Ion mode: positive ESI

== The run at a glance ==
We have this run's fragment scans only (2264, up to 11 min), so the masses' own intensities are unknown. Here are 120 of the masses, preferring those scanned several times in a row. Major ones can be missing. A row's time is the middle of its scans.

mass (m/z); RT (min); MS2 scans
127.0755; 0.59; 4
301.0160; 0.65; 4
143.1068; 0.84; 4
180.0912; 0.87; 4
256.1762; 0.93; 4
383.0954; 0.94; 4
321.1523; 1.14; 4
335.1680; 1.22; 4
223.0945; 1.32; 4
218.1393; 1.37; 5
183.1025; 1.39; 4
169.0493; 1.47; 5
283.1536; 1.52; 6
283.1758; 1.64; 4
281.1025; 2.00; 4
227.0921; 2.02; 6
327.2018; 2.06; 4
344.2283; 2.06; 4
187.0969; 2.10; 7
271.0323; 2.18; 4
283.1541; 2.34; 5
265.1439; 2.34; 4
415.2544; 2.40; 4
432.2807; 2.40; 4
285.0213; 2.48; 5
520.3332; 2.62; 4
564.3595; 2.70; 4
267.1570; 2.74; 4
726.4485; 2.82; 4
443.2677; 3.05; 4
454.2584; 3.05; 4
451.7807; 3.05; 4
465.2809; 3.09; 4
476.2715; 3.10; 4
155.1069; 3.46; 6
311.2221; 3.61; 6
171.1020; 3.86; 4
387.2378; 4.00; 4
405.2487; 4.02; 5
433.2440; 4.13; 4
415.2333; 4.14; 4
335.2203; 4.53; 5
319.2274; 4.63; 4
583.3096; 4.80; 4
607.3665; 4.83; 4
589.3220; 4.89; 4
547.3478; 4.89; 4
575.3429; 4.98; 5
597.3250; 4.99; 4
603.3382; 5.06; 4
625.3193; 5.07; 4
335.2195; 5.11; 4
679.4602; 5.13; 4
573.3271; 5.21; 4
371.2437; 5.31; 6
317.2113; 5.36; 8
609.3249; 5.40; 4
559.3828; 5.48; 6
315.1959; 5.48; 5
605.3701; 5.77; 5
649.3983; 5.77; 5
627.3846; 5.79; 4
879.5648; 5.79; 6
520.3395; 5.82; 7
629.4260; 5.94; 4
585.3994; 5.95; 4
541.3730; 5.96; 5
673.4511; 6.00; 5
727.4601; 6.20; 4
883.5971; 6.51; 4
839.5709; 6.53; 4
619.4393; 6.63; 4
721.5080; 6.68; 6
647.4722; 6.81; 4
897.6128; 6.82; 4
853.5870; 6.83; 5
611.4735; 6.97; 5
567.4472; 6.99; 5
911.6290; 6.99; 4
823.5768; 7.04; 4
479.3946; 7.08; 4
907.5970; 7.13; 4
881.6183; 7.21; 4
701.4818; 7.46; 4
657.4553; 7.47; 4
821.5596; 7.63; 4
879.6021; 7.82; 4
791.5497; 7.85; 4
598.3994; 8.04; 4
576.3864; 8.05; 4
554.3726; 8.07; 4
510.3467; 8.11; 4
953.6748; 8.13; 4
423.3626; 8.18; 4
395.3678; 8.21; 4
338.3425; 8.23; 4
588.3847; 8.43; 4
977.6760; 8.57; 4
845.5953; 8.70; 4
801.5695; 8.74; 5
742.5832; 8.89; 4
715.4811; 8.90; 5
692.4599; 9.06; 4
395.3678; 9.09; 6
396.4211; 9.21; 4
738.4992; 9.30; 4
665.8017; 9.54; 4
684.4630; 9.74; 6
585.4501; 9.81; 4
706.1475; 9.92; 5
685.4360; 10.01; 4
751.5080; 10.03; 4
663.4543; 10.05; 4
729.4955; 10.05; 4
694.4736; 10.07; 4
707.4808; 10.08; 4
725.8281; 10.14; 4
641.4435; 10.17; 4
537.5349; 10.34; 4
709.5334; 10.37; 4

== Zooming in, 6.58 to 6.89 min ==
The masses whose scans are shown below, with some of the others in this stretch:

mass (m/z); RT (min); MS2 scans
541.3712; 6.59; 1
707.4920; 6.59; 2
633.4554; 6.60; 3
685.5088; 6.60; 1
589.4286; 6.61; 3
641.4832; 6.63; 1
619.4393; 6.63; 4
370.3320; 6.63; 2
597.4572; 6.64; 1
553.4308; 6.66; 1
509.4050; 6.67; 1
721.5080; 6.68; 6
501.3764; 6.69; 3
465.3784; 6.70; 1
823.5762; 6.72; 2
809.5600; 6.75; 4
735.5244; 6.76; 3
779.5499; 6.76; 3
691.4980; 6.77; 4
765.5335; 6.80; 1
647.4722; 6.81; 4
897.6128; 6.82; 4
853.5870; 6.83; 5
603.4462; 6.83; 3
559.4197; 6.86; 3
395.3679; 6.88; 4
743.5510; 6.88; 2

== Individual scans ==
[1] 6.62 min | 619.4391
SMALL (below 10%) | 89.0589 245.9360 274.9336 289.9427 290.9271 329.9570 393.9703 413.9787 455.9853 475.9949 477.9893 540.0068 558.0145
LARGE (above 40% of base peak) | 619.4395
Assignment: Ion formula C31H64NaO10+; adduct and structure open. Another ion of the same compound would help confirm this.

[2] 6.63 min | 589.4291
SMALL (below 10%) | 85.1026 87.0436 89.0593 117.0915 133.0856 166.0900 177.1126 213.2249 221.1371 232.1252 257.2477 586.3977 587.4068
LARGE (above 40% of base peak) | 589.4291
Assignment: Ion formula probably C30H62NaO9+. This scan alone may not settle the call. Confidence 0.73.
Possible structures for C30H62O9 [M+Na]+ (probability):
CCCCCCCCCCCCCCOCCOCCOCCOCCOCCOCCOCCOCCO 24%
none of these 76%
Peaks:
589.4291 = C30H62NaO9+ precursor
257.2477 = C16H33O2+
177.1126 = C8H17O4+
117.0915 = C6H13O2+
89.0593 = C4H9O2+
87.0436 = C4H7O2+

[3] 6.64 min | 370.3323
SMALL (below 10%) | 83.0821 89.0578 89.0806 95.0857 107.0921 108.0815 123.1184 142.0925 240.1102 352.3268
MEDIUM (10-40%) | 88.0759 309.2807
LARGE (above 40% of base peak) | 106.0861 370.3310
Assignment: Ion formula C22H44NO3+; adduct and structure open. This scan alone may not settle the call. Confidence 0.94.
Peaks:
370.3310 = C22H44NO3+ precursor
106.0861 = C4H12NO2+
95.0857 = C7H11+
88.0759 = C4H10NO+

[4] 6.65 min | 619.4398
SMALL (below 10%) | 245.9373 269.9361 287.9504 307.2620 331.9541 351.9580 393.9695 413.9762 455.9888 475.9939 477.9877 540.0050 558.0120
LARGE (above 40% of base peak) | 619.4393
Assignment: Ion formula C31H64NaO10+; adduct and structure open. Another ion of the same compound would help confirm this.

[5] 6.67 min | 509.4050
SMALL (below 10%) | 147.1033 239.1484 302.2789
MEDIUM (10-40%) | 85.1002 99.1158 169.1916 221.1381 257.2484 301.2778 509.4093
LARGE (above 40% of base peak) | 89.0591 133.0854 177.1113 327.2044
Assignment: C27H57O8+; most likely C27H56O8 as [M+H]+. No structure assigned. This scan alone may not settle the call. Confidence 0.70.
Possible structures for C27H56O8 [M+H]+ (probability):
CCCCCCCCCCCCCOCCOCCOCCOCCOCCOCCOCCO 10%
CC(C)CCCCCCCCCCOCCOCCOCCOCCOCCOCCOCCO 3%
none of these 87%
Peaks:
509.4093 = C27H57O8+ precursor
257.2484 = C16H33O2+
239.1484 = C10H23O6+

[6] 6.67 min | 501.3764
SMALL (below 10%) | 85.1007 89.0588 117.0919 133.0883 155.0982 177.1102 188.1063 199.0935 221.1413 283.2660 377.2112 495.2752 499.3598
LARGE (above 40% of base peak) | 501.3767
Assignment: Ion formula probably C26H54NaO7+. This scan alone may not settle the call.

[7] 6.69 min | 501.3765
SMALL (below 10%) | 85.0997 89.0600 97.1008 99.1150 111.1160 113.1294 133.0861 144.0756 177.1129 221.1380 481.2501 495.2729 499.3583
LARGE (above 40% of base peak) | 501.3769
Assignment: C26H54NaO7+; most likely C26H54O7 as [M+Na]+. No structure assigned. Confidence 0.75.
Peaks:
501.3769 = C26H54NaO7+ precursor
111.1160 = C8H15+
97.1008 = C7H13+

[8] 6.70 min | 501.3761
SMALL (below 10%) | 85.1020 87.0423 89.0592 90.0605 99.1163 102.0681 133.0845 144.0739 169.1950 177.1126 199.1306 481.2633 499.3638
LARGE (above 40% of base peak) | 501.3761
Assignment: Ion formula probably C26H54NaO7+.

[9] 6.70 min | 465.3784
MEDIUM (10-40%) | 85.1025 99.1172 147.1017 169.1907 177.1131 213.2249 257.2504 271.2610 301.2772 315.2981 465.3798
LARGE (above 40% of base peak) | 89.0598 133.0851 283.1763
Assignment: C25H53O7+; most likely C25H52O7 as [M+H]+. No structure assigned. Confidence 0.86. Likely class: Organooxygen compounds. This scan alone may not settle the call.
Possible structures for C25H52O7 [M+H]+ (probability):
CCCCCCCCCCOCC(C)OCC(C)OCC(C)OCCOCCOCCO (in silico) 11%
none of these 89%
Peaks:
465.3798 = C25H53O7+ precursor
283.1763 = C12H27O7+
147.1017 = C7H15O3+
99.1172 = C7H15+

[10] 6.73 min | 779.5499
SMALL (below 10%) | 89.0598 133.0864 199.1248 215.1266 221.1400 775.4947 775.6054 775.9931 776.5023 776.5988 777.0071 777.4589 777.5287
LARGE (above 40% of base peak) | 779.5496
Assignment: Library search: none. No confident formula. By mass alone: 89.0598 C4H9O2+. Possible markers: 89.0598 (polyethylene glycol unit).

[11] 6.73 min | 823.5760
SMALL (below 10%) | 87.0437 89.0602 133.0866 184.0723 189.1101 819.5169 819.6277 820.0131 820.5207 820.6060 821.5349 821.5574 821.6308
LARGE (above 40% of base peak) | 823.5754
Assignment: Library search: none. No confident formula. By mass alone: 89.0602 C4H9O2+, 87.0437 C4H7O2+. Possible markers: 89.0602 (polyethylene glycol unit).

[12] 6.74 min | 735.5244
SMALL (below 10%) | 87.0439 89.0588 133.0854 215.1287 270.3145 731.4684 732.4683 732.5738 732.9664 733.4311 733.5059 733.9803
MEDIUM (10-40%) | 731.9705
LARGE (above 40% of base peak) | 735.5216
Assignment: Ion formula probably C37H76NaO12+. Another ion of the same compound would help confirm this.

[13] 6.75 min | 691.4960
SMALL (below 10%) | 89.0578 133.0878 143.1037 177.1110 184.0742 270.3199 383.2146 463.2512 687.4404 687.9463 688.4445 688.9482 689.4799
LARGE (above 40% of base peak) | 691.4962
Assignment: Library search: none. No confident formula.

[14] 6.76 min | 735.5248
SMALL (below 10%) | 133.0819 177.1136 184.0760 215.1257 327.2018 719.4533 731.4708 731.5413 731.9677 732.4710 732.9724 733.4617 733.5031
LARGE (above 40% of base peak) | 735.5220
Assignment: Ion formula probably C37H76NaO12+. Another ion of the same compound would help confirm this.

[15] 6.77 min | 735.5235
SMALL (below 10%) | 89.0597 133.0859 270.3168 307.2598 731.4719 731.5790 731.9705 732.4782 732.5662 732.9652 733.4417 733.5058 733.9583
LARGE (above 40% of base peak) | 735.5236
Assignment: Ion formula probably C37H76NaO12+. Another ion of the same compound would help confirm this.

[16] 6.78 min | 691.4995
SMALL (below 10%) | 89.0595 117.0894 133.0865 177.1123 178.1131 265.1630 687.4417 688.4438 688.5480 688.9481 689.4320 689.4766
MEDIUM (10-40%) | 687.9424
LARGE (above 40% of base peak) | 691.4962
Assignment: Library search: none. No confident formula. By mass alone: 89.0595 C4H9O2+. Possible markers: 89.0595 (polyethylene glycol unit).

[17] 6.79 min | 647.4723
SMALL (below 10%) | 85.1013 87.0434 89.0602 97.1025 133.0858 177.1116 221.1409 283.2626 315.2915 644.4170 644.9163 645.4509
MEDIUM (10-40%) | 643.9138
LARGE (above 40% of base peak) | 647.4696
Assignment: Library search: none. No confident formula. By mass alone: 89.0602 C4H9O2+, 85.1013 C6H13+. Possible markers: 89.0602 (polyethylene glycol unit).

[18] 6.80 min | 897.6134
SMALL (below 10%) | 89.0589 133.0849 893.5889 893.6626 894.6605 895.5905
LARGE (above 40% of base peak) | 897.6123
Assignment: Ion formula probably C44H90NaO16+. Another ion of the same compound would help confirm this.

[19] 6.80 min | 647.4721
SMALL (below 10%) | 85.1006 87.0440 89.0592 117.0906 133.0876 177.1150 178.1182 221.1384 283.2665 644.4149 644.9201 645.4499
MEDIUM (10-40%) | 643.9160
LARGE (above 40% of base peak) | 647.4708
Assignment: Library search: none. No confident formula. By mass alone: 89.0592 C4H9O2+, 87.0440 C4H7O2+, 85.1006 C6H13+. Possible markers: 89.0592 (polyethylene glycol unit).

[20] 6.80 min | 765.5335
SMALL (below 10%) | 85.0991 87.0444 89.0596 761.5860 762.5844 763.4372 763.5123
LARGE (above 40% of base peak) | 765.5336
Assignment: Ion formula probably C38H78NaO13+. Another ion of the same compound would help confirm this.

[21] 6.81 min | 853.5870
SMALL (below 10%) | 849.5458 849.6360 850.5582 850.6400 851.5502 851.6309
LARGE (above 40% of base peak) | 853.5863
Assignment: Ion formula probably C42H86NaO15+. Another ion of the same compound would help confirm this.

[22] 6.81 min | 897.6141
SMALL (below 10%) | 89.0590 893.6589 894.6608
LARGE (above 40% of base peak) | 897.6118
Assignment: Ion formula probably C44H90NaO16+. Another ion of the same compound would help confirm this.

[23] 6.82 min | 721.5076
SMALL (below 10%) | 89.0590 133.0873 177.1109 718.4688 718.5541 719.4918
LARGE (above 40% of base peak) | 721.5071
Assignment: Ion formula probably C36H74NaO12+. Another ion of the same compound would help confirm this.

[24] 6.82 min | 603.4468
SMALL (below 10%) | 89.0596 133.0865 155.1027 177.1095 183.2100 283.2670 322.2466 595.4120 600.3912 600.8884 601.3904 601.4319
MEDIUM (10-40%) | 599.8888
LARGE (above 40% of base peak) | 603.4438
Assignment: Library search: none. No confident formula. By mass alone: 89.0596 C4H9O2+. Possible markers: 89.0596 (polyethylene glycol unit).

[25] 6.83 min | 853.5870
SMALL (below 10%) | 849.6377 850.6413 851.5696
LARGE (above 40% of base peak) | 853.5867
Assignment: Ion formula probably C42H86NaO15+. Another ion of the same compound would help confirm this.

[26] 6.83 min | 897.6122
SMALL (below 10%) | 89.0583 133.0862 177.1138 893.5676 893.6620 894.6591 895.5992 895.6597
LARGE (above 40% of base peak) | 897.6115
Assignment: Ion formula probably C44H90NaO16+. Another ion of the same compound would help confirm this.

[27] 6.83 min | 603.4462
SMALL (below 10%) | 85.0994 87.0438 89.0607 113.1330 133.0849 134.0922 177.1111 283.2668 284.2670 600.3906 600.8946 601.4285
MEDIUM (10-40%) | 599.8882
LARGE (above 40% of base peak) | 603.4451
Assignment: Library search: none. No confident formula. By mass alone: 113.1330 C8H17+, 87.0438 C4H7O2+.

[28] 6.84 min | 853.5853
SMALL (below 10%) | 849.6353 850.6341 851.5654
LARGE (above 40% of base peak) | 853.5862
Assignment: Ion formula probably C42H86NaO15+. Another ion of the same compound would help confirm this.

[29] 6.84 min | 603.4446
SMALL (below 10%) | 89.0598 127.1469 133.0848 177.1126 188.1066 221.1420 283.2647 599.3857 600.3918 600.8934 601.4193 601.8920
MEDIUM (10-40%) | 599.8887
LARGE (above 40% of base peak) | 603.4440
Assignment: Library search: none. No confident formula. By mass alone: 89.0598 C4H9O2+. Possible markers: 89.0598 (polyethylene glycol unit).

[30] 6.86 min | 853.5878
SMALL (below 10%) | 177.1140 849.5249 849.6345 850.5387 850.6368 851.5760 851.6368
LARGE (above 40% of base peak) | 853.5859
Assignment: Ion formula probably C42H86NaO15+. Another ion of the same compound would help confirm this.

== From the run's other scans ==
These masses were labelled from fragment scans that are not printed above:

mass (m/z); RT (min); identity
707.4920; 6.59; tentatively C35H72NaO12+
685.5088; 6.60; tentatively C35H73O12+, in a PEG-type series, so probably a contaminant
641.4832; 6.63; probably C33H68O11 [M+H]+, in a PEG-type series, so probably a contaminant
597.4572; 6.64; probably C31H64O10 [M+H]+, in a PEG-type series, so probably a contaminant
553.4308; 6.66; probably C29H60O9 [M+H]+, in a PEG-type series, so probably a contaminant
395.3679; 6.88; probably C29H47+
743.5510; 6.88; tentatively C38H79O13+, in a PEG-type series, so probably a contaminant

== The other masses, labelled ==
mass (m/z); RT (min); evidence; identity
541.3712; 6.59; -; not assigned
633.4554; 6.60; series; probably an ethoxylated polymer, one of a series 44.026 Da apart in neutral mass
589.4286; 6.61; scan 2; tentatively C30H62NaO9+, in a PEG-type series, so probably a contaminant
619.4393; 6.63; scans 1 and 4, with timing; probably [M+Na]+ of the molecule that gives 597.4572 (C31H64O10), in a PEG-type series, so probably a contaminant
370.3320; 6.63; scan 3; probably C22H44NO3+
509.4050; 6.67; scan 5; probably C27H56O8 [M+H]+, in a PEG-type series, so probably a contaminant
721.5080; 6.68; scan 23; tentatively C36H74NaO12+, in a PEG-type series, so probably a contaminant
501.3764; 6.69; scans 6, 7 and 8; probably C26H54O7 [M+Na]+
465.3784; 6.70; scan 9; probably C25H52O7 [M+H]+, in a PEG-type series, so probably a contaminant
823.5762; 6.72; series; probably an ethoxylated polymer, one of a series 44.026 Da apart in neutral mass
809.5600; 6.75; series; probably an ethoxylated polymer, one of a series 44.026 Da apart in neutral mass
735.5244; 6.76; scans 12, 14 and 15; tentatively C37H76NaO12+, in a PEG-type series, so probably a contaminant
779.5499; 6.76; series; probably an ethoxylated polymer, one of a series 44.026 Da apart in neutral mass
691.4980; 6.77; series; probably an ethoxylated polymer, one of a series 44.026 Da apart in neutral mass
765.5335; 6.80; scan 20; tentatively C38H78NaO13+, in a PEG-type series, so probably a contaminant
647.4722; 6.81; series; probably an ethoxylated polymer, one of a series 44.026 Da apart in neutral mass
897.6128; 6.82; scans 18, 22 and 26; tentatively C44H90NaO16+, in a PEG-type series, so probably a contaminant
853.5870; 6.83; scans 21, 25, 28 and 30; tentatively C42H86NaO15+, in a PEG-type series, so probably a contaminant
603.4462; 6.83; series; probably an ethoxylated polymer, one of a series 44.026 Da apart in neutral mass
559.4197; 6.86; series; probably an ethoxylated polymer, one of a series 44.026 Da apart in neutral mass

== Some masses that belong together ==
- At 6.64 min, 2 masses probably come from one molecule, C31H64O10, in a PEG-type series, so probably a contaminant: 597.4572 [M+H]+ and 619.4393 [M+Na]+.